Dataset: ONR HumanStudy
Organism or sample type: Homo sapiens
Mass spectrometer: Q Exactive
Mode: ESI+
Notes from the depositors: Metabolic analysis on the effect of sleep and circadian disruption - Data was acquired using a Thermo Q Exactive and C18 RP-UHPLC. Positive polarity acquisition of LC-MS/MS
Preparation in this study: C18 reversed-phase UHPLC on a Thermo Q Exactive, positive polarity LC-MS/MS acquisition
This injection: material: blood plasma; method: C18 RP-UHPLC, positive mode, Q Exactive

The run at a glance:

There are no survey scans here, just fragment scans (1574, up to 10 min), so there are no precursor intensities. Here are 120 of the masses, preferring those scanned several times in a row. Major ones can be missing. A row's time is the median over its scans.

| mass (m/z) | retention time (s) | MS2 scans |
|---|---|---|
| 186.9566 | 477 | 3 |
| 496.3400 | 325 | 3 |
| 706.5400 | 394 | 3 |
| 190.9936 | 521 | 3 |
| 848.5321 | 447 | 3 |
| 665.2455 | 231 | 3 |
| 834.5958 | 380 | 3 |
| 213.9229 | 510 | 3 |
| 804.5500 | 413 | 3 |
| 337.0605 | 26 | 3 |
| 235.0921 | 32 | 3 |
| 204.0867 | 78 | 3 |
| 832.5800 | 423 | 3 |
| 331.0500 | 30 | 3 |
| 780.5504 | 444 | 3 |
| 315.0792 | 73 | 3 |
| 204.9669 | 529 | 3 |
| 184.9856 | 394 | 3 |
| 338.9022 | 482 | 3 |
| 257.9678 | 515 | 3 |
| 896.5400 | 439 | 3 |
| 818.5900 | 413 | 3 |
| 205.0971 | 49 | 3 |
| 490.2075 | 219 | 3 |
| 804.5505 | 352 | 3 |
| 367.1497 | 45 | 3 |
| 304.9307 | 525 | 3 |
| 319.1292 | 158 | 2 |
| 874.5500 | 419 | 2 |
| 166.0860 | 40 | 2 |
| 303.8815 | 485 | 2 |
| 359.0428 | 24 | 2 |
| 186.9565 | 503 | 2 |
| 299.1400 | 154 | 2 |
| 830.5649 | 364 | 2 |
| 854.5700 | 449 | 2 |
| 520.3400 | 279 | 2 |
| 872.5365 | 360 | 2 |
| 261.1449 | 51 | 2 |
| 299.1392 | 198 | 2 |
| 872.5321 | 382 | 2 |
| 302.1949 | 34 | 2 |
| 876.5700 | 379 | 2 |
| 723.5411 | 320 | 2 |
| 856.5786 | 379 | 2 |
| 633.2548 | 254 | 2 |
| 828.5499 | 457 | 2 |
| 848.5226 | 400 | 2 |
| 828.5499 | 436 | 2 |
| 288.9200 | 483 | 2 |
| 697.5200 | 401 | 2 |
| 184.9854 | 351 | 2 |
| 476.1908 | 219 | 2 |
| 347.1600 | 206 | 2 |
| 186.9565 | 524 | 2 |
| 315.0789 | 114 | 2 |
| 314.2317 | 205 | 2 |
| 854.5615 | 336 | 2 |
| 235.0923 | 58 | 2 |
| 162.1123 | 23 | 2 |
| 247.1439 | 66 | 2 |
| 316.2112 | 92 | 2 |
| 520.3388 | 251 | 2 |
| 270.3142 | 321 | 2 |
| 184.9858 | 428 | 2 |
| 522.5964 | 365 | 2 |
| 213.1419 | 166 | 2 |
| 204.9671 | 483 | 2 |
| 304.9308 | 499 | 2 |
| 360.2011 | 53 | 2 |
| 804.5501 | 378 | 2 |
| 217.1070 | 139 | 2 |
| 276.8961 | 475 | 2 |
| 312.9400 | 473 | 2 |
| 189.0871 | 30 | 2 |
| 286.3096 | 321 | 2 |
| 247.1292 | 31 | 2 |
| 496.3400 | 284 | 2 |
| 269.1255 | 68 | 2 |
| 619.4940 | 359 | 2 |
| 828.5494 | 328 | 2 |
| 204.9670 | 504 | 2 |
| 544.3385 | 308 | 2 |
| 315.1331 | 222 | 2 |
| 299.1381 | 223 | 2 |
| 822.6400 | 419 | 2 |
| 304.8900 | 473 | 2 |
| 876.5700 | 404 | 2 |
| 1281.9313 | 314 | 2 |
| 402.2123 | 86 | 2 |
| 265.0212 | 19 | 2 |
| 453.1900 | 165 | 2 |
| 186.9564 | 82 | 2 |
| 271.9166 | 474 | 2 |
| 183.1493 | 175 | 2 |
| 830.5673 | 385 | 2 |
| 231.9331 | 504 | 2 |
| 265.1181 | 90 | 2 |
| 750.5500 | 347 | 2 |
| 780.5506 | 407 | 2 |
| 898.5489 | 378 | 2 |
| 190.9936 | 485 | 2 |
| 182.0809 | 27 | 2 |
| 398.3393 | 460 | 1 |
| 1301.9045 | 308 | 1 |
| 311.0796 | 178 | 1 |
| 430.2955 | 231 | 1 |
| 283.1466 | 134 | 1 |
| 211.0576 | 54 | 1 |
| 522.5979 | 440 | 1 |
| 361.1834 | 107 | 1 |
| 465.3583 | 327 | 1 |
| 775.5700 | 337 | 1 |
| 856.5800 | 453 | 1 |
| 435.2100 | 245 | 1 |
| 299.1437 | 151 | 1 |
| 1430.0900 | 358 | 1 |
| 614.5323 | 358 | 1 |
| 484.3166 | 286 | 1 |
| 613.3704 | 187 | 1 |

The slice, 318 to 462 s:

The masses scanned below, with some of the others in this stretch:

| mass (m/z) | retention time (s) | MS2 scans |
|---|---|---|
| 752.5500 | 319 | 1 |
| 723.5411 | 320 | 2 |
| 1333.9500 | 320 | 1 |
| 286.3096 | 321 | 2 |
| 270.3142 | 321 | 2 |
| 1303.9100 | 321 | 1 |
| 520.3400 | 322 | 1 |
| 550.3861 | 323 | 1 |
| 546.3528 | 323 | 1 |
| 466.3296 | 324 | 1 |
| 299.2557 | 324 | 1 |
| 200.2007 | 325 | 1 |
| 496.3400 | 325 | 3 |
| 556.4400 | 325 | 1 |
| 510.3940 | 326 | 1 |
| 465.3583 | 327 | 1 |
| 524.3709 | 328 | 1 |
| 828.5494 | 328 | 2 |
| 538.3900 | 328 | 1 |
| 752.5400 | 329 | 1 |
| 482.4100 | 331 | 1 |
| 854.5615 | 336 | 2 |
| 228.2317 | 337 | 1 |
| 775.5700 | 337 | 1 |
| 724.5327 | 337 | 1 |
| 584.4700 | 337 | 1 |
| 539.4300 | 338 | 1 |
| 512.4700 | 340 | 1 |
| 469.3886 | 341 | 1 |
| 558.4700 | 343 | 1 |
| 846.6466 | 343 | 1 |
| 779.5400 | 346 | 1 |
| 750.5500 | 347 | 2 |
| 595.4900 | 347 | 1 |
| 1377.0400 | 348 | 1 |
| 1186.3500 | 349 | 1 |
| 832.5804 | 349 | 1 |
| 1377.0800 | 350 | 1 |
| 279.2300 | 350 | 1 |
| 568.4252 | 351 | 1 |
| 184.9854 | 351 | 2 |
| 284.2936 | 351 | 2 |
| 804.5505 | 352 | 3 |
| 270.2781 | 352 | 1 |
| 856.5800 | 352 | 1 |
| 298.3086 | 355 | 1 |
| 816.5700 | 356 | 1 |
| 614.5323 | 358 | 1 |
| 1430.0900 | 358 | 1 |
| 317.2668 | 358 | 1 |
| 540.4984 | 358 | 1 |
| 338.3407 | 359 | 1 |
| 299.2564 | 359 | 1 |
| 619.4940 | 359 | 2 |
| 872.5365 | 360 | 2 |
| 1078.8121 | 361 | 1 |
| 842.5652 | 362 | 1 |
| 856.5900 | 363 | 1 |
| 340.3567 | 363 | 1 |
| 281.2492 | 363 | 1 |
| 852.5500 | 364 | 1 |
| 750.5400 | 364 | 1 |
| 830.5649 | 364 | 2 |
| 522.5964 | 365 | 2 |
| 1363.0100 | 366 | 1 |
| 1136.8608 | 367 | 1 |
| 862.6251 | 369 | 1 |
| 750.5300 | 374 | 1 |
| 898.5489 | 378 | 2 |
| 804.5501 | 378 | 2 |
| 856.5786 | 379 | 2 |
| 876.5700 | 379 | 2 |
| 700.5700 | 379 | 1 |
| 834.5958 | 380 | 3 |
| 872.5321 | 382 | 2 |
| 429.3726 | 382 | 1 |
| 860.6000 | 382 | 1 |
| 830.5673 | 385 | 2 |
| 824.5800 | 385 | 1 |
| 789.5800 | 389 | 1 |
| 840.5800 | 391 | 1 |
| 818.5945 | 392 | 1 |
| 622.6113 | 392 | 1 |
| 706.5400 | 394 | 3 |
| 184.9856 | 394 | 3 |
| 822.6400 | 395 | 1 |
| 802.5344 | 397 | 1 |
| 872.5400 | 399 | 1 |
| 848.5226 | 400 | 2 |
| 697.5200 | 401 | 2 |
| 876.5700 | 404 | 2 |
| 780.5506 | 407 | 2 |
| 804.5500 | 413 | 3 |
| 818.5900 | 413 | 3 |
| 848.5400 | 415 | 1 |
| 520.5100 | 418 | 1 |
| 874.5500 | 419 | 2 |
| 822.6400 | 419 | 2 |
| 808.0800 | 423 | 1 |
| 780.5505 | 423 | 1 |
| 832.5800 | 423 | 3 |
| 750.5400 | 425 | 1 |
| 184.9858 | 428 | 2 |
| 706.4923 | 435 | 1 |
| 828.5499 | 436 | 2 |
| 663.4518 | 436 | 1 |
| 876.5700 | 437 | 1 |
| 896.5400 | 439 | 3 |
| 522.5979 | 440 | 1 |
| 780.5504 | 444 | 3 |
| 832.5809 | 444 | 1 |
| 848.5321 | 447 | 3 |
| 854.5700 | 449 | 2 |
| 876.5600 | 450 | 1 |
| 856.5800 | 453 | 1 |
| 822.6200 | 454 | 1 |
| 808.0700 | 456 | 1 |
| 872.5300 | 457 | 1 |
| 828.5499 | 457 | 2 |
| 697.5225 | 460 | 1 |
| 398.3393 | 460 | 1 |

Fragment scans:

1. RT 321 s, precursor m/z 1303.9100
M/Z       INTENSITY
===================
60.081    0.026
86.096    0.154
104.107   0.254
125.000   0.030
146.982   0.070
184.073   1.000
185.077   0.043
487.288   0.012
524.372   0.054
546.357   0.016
By mass alone: 104.107 C5H14NO+, 86.096 C5H12N+. Often a marker: 104.107 (choline); isomers are possible.

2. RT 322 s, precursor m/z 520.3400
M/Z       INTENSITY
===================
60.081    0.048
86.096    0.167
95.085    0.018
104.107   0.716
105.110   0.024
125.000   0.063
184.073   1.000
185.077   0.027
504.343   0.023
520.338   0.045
Fragments are those of a lysophosphatidylcholine. Mass fits LPC 18:2, C26H50NO7P, as [M+H]+.

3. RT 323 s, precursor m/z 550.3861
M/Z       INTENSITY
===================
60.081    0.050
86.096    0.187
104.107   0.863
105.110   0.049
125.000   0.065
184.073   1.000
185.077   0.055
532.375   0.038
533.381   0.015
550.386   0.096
Fragments: 184.073 C5H15NO4P+, 104.107 C5H14NO+, 86.096 C5H12N+. Lipid: LPC 20:1 (C28H56NO7P, [M+H]+). The chain is known only by its carbons and double bonds.

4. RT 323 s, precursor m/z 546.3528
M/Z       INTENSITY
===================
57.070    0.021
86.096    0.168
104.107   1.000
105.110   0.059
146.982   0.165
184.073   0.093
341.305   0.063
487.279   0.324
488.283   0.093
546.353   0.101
The ion is C26H54NNaO7P+. Likely class: Glycerophospholipids.

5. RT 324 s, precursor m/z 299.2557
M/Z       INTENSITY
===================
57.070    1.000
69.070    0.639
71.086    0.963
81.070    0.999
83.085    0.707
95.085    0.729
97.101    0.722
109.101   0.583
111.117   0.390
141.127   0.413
Peaks explained: 81.070 C6H9+, 57.070 C4H9+. Likely formula C18H34O3 ([M+H]+, ion C18H35O3+). Likely class: Fatty Acyls.
Possible structures for C18H34O3 [M+H]+ (probability):
9-Oxooctadecanoic acid, CCCCCCCCCC(=O)CCCCCCCC(=O)O, p=46%
10-Oxooctadecanoic acid, CCCCCCCCC(=O)CCCCCCCCC(=O)O, p=5%
FA 18:1+1O, CCCCCCCCC1OC1CCCCCCCC(=O)O, p=4%
not listed, p=45%

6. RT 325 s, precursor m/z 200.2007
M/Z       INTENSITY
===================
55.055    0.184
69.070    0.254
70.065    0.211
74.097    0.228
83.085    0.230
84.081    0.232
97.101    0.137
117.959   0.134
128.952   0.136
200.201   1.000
Fragment formulas: 84.081 C5H10N+, 83.085 C6H11+, 74.097 C4H12N+, 69.070 C5H9+. Likely formula C12H25NO ([M+H]+, ion C12H26NO+).

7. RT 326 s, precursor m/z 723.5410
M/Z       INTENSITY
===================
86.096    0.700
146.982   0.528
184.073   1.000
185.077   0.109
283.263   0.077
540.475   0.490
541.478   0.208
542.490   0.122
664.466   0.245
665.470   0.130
Assigned ions: 664.466 C36H68NNaO6P+, 146.982 C2H5NaO4P+, 86.096 C5H12N+. The ion is C39H77N2NaO6P+.

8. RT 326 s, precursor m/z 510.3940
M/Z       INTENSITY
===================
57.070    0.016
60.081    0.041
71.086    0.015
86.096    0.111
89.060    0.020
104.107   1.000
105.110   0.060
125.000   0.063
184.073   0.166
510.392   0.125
LPC O-18:0, C26H56NO6P, [M+H]+ (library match). The spectrum gives chain length, not branching or attachment site. Compound class: ether lysophosphatidylcholine.

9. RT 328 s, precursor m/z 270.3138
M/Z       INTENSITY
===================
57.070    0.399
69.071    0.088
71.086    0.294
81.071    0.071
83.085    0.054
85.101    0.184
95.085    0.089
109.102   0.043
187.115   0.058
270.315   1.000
Fragment formulas: 85.101 C6H13+, 83.085 C6H11+, 71.086 C5H11+, 69.071 C5H9+, 57.070 C4H9+. The ion is C18H40N+. Likely class: Organonitrogen compounds.

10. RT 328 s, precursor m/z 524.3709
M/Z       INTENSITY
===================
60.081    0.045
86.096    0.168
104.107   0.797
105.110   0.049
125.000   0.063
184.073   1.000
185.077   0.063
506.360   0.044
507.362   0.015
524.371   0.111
Assigned product ions: 506.360 C26H53NO6P+, 184.073 C5H15NO4P+, 125.000 C2H6O4P+, 104.107 C5H14NO+, 86.096 C5H12N+, 60.081 C3H10N+. lysophosphatidylcholine; LPC 18:0; C26H54NO7P; [M+H]+. The spectrum gives chain length, not branching or attachment site.

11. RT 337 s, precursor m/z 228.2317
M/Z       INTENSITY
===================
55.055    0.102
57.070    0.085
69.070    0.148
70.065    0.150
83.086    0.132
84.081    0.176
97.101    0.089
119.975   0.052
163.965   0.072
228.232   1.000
Assigned ions: 84.081 C5H10N+, 70.065 C4H8N+, 69.070 C5H9+. Likely formula C14H29NO ([M+H]+, ion C14H30NO+).

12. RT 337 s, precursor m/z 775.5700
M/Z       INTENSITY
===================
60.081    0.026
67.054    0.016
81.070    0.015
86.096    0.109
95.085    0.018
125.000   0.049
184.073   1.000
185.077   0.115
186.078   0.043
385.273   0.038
Fragment formulas: 184.073 C5H15NO4P+, 125.000 C2H6O4P+, 86.096 C5H12N+. Likely formula C45H79N2O6P ([M+H]+, ion C45H80N2O6P+).

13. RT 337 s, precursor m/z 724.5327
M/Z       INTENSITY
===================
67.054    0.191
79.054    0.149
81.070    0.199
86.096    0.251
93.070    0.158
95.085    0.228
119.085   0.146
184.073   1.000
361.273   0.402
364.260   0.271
Assigned product ions: 364.260 C18H39NO4P+, 361.273 C23H37O3+, 184.073 C5H15NO4P+. Likely formula C41H74NO7P ([M+H]+, ion C41H75NO7P+). Likely class: Glycerophospholipids.

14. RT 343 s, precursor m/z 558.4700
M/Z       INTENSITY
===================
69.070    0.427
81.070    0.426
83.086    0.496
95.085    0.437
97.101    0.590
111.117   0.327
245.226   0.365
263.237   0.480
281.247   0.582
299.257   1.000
Fragment formulas: 299.257 C18H35O3+, 97.101 C7H13+. Likely formula C32H60O6 ([M+NH4]+, ion C32H64NO6+). Likely class: Fatty Acyls.

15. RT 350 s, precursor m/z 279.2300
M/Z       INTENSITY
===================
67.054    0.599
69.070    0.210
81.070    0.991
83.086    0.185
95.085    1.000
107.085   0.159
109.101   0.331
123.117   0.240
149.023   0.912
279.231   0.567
Assigned product ions: 109.101 C8H13+, 95.085 C7H11+, 81.070 C6H9+, 67.054 C5H7+. The ion is C18H31O2+.

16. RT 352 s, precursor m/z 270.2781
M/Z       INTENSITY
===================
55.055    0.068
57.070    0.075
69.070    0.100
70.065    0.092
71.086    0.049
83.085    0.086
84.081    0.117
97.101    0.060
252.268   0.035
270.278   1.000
Assigned ions: 84.081 C5H10N+, 69.070 C5H9+. The ion is C17H36NO+.

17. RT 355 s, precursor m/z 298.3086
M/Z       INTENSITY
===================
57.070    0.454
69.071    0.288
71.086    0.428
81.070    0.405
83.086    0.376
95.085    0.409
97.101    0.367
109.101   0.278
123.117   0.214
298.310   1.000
Assigned product ions: 95.085 C7H11+, 71.086 C5H11+, 57.070 C4H9+. The ion is C19H40NO+.

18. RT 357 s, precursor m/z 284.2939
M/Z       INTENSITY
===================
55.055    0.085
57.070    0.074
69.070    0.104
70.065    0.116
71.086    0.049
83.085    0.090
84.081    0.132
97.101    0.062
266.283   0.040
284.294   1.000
Fragments: 84.081 C5H10N+, 83.085 C6H11+, 70.065 C4H8N+, 69.070 C5H9+. Likely formula C18H37NO ([M+H]+, ion C18H38NO+).
Possible structures for C18H37NO [M+H]+ (probability):
N-octadecylidenehydroxylamine, CCCCCCCCCCCCCCCCCC=NO, p=18%
not listed, p=82%

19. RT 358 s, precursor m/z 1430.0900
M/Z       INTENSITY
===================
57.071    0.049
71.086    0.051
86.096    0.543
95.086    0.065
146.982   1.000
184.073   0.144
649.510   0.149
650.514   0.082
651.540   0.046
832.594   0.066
By mass alone: 86.096 C5H12N+, 71.086 C5H11+.

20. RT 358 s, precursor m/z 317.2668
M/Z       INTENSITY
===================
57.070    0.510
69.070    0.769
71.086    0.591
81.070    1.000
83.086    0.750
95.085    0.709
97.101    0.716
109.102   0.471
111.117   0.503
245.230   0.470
Fragment formulas: 81.070 C6H9+, 69.070 C5H9+. Tentative: 9,10-Dihydroxystearic acid (C18H36O4, [M+H]+), CCCCCCCCC(O)C(O)CCCCCCCC(=O)O, or a close isomer. In shorthand, FA 18:0;O2. Chain isomers are possible.

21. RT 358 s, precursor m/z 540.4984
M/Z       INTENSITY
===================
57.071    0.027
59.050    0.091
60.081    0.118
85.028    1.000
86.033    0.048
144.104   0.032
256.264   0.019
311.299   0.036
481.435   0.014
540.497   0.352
Assigned product ions: 85.028 C4H5O2+, 60.081 C3H10N+. The ion is C33H66NO4+. Likely class: Fatty Acyls.

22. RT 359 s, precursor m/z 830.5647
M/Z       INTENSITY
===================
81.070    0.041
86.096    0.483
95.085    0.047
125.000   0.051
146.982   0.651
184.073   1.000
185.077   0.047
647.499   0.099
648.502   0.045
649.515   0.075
Fragment formulas: 146.982 C2H5NaO4P+, 95.085 C7H11+, 86.096 C5H12N+, 81.070 C6H9+. The ion is C46H82NNaO8P+. Likely class: Glycerophospholipids.

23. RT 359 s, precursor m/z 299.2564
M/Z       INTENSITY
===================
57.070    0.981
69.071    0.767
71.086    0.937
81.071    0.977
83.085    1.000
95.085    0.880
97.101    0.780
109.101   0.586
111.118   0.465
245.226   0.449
Elutes with scan 20, and the two masses fit one molecule, C18H36O4, as [M+H]+ there and [M+H-H2O]+ here. The ion is then C18H35O3+.

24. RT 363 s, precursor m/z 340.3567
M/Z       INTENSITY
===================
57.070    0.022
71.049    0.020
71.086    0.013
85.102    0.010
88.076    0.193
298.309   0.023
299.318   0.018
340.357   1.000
Assigned ions: 298.309 C19H40NO+, 88.076 C4H10NO+, 71.049 C4H7O+, 57.070 C4H9+. Likely formula C22H45NO ([M+H]+, ion C22H46NO+).
Possible structures for C22H45NO [M+H]+ (probability):
N-octadecylbutanamide, CCCCCCCCCCCCCCCCCCNC(=O)CCC, p=47%
2-methyl-N-octadecylpropanamide, CCCCCCCCCCCCCCCCCCNC(=O)C(C)C, p=4%
not listed, p=49%

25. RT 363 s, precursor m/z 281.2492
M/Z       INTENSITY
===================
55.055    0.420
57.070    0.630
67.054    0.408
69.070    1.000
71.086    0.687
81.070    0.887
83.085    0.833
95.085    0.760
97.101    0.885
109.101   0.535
Tentative composition C18H33O2+. A better scan would help confirm this.

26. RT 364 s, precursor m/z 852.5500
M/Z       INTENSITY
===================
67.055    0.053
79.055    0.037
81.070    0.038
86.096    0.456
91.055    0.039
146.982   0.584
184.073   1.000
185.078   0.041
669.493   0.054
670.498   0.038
By mass alone: 86.096 C5H12N+, 67.055 C5H7+.

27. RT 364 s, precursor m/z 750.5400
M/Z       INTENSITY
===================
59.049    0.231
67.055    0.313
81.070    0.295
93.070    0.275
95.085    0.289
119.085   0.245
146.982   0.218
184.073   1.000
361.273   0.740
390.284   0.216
The ion is C43H77NO7P+. Likely class: Glycerophospholipids.

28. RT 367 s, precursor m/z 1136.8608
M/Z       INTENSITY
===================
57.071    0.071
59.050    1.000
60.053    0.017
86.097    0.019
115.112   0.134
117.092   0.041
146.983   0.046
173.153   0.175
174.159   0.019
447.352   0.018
By mass alone: 59.050 C3H7O+, 57.071 C4H9+.

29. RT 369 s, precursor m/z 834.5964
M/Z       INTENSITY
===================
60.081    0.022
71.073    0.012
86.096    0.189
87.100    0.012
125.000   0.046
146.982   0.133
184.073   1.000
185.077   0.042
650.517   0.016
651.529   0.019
Fragments: 184.073 C5H15NO4P+, 125.000 C2H6O4P+, 86.096 C5H12N+. Lipid PC 40:6 (C48H84NO8P, [M+H]+); chains and positions are not fixed.

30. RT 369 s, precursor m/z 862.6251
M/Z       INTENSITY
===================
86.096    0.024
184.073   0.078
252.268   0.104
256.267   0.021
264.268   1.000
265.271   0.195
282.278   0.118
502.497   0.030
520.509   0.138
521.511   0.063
Diagnostic: 264.268 d18:1 sphingoid base. Lipid Hex2Cer 18:1;O2/16:0 (C46H87NO13, [M+H]+), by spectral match. Belongs to dihexosylceramide.

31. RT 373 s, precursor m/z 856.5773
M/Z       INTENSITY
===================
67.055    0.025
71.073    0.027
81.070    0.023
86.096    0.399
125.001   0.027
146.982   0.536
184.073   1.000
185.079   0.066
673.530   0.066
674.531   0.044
Elutes with scan 29, and together they fit one molecule, C48H84NO8P, as [M+H]+ there and [M+Na]+ here. Going by this scan only: Lipid PC 42:9 (C50H82NO8P, [M+H]+); chains and positions are not fixed.

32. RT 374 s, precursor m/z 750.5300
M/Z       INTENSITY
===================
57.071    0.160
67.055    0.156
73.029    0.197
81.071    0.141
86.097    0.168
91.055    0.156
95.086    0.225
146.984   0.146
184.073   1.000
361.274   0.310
By mass alone: 95.086 C7H11+, 91.055 C7H7+, 86.097 C5H12N+, 73.029 C3H5O2+, 57.071 C4H9+. Often a marker: 91.055 (benzyl or tropylium); isomers are possible. Ranked ion formulas (unconfirmed): C46H72NO7+ 0.33.

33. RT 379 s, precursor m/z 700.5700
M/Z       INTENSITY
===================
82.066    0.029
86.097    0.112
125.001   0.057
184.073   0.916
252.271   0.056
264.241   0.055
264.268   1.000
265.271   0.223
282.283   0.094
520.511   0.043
Peaks explained: 520.511 C34H66NO2+, 264.268 C18H34N+. Level 3: HexCer 18:1;O2/16:0 | C40H77NO8 | [M+H]+.

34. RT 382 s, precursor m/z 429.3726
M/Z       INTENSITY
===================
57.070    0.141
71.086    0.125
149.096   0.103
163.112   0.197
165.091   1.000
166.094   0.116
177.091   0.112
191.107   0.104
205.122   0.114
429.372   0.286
Fragments: 165.091 C10H13O2+, 163.112 C11H15O+, 57.070 C4H9+. The ion is C29H49O2+. Likely class: Prenol lipids.

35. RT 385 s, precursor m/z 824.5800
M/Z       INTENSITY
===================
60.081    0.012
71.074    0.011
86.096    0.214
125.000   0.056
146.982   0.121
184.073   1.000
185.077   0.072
Lipid PC 38:5;O (C46H82NO9P, [M+H]+); chains and positions are not fixed.

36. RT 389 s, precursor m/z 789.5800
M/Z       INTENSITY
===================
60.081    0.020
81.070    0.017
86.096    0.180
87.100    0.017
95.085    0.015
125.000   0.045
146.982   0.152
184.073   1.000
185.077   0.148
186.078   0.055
Tentative composition C43H83NO9P+.

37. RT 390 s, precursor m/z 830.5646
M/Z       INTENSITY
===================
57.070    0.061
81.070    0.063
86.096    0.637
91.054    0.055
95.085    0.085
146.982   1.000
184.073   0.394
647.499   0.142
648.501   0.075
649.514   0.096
Peaks explained: 146.982 C2H5NaO4P+, 95.085 C7H11+, 86.096 C5H12N+, 81.070 C6H9+. Likely formula C46H82NO8P ([M+Na]+, ion C46H82NNaO8P+). Likely class: Glycerophospholipids.

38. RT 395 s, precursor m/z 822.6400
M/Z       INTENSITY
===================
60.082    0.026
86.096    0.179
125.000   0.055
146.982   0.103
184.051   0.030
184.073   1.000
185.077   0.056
Fragment formulas: 184.073 C5H15NO4P+, 125.000 C2H6O4P+, 86.096 C5H12N+. Likely formula C48H88NO7P ([M+H]+, ion C48H89NO7P+). Likely class: Glycerophospholipids.

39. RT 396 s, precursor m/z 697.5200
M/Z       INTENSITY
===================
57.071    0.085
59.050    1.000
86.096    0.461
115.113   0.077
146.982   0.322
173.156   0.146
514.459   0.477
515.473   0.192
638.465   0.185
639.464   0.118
By mass alone: 86.096 C5H12N+, 59.050 C3H7O+, 57.071 C4H9+. Often a marker: 86.096 (leucine or isoleucine immonium); isomers are possible.

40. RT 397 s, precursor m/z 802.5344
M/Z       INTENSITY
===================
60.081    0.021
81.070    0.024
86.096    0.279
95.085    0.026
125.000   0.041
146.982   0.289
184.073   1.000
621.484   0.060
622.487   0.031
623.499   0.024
Assigned ions: 146.982 C2H5NaO4P+, 86.096 C5H12N+. The ion is C44H78NNaO8P+. Likely class: Glycerophospholipids.

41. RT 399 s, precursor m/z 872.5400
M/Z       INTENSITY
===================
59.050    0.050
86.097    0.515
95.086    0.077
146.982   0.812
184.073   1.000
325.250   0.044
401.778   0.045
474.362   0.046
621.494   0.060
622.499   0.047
The ion is C47H80NNaO10P+. This ion alone may not settle the call.

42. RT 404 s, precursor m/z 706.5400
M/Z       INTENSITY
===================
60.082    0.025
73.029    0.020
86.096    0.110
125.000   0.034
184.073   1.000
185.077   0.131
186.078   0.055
Fragments are those of a phosphatidylcholine. Mass fits PC 30:0, C38H76NO8P, as [M+H]+. Sum composition; the individual chains are not resolved.

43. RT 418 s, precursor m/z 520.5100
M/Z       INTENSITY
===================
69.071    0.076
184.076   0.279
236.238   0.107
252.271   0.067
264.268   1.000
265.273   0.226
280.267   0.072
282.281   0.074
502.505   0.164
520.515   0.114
Fragment formulas: 264.268 C18H34N+, 236.238 C16H30N+, 69.071 C5H9+. ceramide; Cer 18:1;O2/16:0; C34H67NO3; [M+H-H2O]+.

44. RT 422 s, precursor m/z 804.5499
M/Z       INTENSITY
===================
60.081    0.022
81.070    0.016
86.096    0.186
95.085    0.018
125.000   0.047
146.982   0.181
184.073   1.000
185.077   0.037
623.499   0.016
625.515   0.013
Assigned product ions: 184.073 C5H15NO4P+, 125.000 C2H6O4P+, 86.096 C5H12N+. Likely formula C46H78NO8P ([M+H]+, ion C46H79NO8P+). Likely class: Glycerophospholipids.

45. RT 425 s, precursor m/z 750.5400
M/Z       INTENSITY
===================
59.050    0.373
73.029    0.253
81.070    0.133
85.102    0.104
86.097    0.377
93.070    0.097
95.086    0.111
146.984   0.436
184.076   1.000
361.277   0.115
Assigned product ions: 184.076 C12H10NO+, 146.984 C4H4O4P+, 86.097 C5H12N+, 81.070 C6H9+, 73.029 C3H5O2+, 59.050 C3H7O+. Tentative composition C43H77NO7P+. Likely class: Glycerophospholipids.

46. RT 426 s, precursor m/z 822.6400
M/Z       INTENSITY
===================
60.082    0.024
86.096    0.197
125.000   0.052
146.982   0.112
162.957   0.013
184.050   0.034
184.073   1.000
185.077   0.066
Assigned ions: 184.073 C5H15NO4P+, 125.000 C2H6O4P+, 86.096 C5H12N+. Likely formula C48H88NO7P ([M+H]+, ion C48H89NO7P+). Likely class: Glycerophospholipids.

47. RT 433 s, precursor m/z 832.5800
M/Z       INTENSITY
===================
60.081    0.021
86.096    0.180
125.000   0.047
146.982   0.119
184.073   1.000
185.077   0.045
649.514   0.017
Fragment formulas: 184.073 C5H15NO4P+, 125.000 C2H6O4P+, 86.096 C5H12N+. Likely formula C48H82NO8P ([M+H]+, ion C48H83NO8P+). Likely class: Glycerophospholipids.

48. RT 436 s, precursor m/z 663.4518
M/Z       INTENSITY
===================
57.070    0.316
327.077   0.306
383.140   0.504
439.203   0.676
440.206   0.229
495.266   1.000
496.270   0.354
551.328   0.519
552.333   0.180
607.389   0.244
Fragment formulas: 551.328 C34H48O4P+, 495.266 C30H40O4P+, 439.203 C26H32O4P+. Putatively Tris(2,4-di-tert-butylphenyl)phosphate (C42H63O4P, [M+H]+): CC(C)(C)c1ccc(OP(=O)(Oc2ccc(C(C)(C)C)cc2C(C)(C)C)Oc2ccc(C(C)(C)C)cc2C(C)(C)C)c(C(C)(C)C)c1

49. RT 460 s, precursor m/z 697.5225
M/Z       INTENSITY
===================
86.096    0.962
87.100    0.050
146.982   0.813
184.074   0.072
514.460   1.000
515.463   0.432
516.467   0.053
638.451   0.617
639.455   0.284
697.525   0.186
Assigned product ions: 638.451 C34H66NNaO6P+, 146.982 C2H5NaO4P+, 86.096 C5H12N+. Lipid SM 32:1;O2 (C37H75N2O6P, [M+Na]+); chains and positions are not fixed.

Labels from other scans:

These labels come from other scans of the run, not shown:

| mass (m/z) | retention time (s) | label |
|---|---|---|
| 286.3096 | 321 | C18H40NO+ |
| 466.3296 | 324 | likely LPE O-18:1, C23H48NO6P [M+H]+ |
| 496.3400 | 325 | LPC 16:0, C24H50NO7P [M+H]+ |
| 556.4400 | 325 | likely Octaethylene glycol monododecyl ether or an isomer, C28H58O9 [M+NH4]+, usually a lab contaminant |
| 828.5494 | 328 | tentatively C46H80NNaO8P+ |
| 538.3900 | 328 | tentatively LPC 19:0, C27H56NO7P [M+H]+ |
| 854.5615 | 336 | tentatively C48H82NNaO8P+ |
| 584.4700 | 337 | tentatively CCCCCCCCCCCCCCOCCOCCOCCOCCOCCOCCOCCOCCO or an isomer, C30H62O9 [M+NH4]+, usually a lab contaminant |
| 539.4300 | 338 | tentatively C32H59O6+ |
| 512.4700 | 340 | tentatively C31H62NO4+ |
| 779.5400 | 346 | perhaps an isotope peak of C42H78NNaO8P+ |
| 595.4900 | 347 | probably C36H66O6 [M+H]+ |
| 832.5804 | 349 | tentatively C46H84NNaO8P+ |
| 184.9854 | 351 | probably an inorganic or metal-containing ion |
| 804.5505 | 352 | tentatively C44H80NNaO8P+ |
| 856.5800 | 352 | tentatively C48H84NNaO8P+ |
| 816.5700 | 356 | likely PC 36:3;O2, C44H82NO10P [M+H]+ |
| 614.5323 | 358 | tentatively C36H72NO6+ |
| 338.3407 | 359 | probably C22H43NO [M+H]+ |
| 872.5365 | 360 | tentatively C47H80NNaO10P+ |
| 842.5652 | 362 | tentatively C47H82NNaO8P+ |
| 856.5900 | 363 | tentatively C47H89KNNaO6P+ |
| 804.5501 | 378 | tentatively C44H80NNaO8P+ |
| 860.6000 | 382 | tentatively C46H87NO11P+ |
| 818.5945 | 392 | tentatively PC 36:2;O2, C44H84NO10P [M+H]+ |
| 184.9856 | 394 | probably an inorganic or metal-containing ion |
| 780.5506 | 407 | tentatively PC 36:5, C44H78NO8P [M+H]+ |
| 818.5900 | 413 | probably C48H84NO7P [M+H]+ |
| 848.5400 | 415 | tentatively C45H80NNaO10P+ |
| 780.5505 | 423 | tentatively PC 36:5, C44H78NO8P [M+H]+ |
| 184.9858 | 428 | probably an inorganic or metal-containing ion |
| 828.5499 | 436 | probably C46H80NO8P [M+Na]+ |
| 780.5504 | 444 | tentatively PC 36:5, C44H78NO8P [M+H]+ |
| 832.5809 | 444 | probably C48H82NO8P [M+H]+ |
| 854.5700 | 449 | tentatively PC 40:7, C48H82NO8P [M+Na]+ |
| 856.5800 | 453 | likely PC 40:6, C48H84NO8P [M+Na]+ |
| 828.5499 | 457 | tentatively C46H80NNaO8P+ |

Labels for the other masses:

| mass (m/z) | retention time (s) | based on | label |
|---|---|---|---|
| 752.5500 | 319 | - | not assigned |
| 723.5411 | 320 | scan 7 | C39H77N2NaO6P+ |
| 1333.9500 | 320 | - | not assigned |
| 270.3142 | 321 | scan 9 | C18H40N+ |
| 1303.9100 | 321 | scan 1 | not assigned |
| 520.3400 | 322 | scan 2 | LPC 18:2, C26H50NO7P [M+H]+ |
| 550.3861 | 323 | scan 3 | LPC 20:1, C28H56NO7P [M+H]+ |
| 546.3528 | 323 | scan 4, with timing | probably [M+Na]+ of the molecule that gives 524.3709 (LPC 18:0) |
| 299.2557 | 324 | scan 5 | probably C18H34O3 [M+H]+ |
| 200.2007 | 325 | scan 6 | probably C12H25NO [M+H]+ |
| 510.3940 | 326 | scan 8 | putatively LPC O-18:0, C26H56NO6P [M+H]+ |
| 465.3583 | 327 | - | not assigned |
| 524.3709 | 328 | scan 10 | LPC 18:0, C26H54NO7P [M+H]+ |
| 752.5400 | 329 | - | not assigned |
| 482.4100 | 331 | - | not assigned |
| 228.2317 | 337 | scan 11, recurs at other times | probably C14H29NO [M+H]+ (perhaps background, or a peak's tail) |
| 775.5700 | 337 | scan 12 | probably C45H79N2O6P [M+H]+ |
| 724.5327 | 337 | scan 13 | probably C41H74NO7P [M+H]+ |
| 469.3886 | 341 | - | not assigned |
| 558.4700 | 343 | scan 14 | probably C32H60O6 [M+NH4]+ |
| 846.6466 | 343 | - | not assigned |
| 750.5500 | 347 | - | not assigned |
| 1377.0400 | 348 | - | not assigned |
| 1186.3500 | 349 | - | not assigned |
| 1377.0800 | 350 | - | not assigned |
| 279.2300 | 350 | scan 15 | C18H31O2+ |
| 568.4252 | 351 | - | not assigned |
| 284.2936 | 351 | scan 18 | probably C18H37NO [M+H]+ |
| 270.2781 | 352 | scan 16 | C17H36NO+ |
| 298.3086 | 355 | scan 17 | C19H40NO+ |
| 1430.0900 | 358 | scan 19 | not assigned |
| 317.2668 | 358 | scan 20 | tentatively 9,10-Dihydroxystearic acid or an isomer, C18H36O4 [M+H]+ |
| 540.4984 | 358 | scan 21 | C33H66NO4+ |
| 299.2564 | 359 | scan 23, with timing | probably [M+H-H2O]+ of the molecule that gives 317.2668 (tentatively 9,10-Dihydroxystearic acid or an isomer) |
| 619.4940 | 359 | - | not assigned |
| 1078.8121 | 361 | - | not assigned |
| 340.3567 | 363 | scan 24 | probably C22H45NO [M+H]+ |
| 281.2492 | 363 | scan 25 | tentatively C18H33O2+ |
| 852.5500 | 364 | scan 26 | not assigned |
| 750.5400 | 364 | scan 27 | C43H77NO7P+ |
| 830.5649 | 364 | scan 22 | C46H82NNaO8P+ |
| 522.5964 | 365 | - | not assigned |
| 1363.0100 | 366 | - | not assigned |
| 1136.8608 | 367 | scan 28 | not assigned |
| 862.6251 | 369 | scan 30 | putatively Hex2Cer 18:1;O2/16:0, C46H87NO13 [M+H]+ |
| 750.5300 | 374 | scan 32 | not assigned |
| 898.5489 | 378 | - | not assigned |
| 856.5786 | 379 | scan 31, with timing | PC 42:9, C50H82NO8P [M+H]+, though it may just be [M+Na]+ of the molecule that gives 834.5958 (PC 40:6) |
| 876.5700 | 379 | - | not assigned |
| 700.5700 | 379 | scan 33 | HexCer 18:1;O2/16:0, C40H77NO8 [M+H]+ |
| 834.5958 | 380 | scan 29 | PC 40:6, C48H84NO8P [M+H]+ |
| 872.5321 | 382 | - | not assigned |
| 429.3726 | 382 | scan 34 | C29H49O2+ |
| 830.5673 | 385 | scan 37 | probably C46H82NO8P [M+Na]+ |
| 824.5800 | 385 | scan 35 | PC 38:5;O, C46H82NO9P [M+H]+ |
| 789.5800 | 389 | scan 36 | perhaps an isotope peak of C43H83NO9P+ |
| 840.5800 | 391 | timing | probably [M+Na]+ of the molecule that gives 818.5945 (tentatively PC 36:2;O2) |
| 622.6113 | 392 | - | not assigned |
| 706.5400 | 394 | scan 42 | PC 30:0, C38H76NO8P [M+H]+ |
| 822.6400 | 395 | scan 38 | probably C48H88NO7P [M+H]+ |
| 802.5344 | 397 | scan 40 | C44H78NNaO8P+ |
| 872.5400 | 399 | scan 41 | probably C47H80NNaO10P+ |
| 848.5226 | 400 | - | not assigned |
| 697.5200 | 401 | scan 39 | not assigned |
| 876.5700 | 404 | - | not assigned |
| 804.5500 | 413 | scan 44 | probably C46H78NO8P [M+H]+ |
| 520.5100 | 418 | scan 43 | Cer 18:1;O2/16:0, C34H67NO3 [M+H-H2O]+ |
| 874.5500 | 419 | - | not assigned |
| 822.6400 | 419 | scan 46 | probably C48H88NO7P [M+H]+ |
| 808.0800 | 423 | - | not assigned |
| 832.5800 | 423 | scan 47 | probably C48H82NO8P [M+H]+ |
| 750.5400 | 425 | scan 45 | tentatively C43H77NO7P+ |
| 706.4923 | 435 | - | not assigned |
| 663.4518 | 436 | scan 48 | putatively Tris(2,4-di-tert-butylphenyl)phosphate, C42H63O4P [M+H]+, usually a lab contaminant |
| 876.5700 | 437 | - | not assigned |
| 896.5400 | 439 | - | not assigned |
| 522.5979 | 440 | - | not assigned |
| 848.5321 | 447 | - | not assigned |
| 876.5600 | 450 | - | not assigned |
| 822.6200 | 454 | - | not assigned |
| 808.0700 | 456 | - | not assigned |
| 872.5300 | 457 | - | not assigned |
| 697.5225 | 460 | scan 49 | SM 32:1;O2, C37H75N2O6P [M+Na]+ |
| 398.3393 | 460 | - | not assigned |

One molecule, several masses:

- At 328 s, 2 masses probably come from one molecule, LPC 18:0 (C26H54NO7P): 524.3709 [M+H]+ and 546.3528 [M+Na]+.
- At 358 s, 2 masses probably come from one molecule, tentatively 9,10-Dihydroxystearic acid or an isomer (C18H36O4): 317.2668 [M+H]+ and 299.2564 [M+H-H2O]+.
- At 392 s, 2 masses probably come from one molecule, tentatively PC 36:2;O2 (C44H84NO10P): 818.5945 [M+H]+ and 840.5800 [M+Na]+.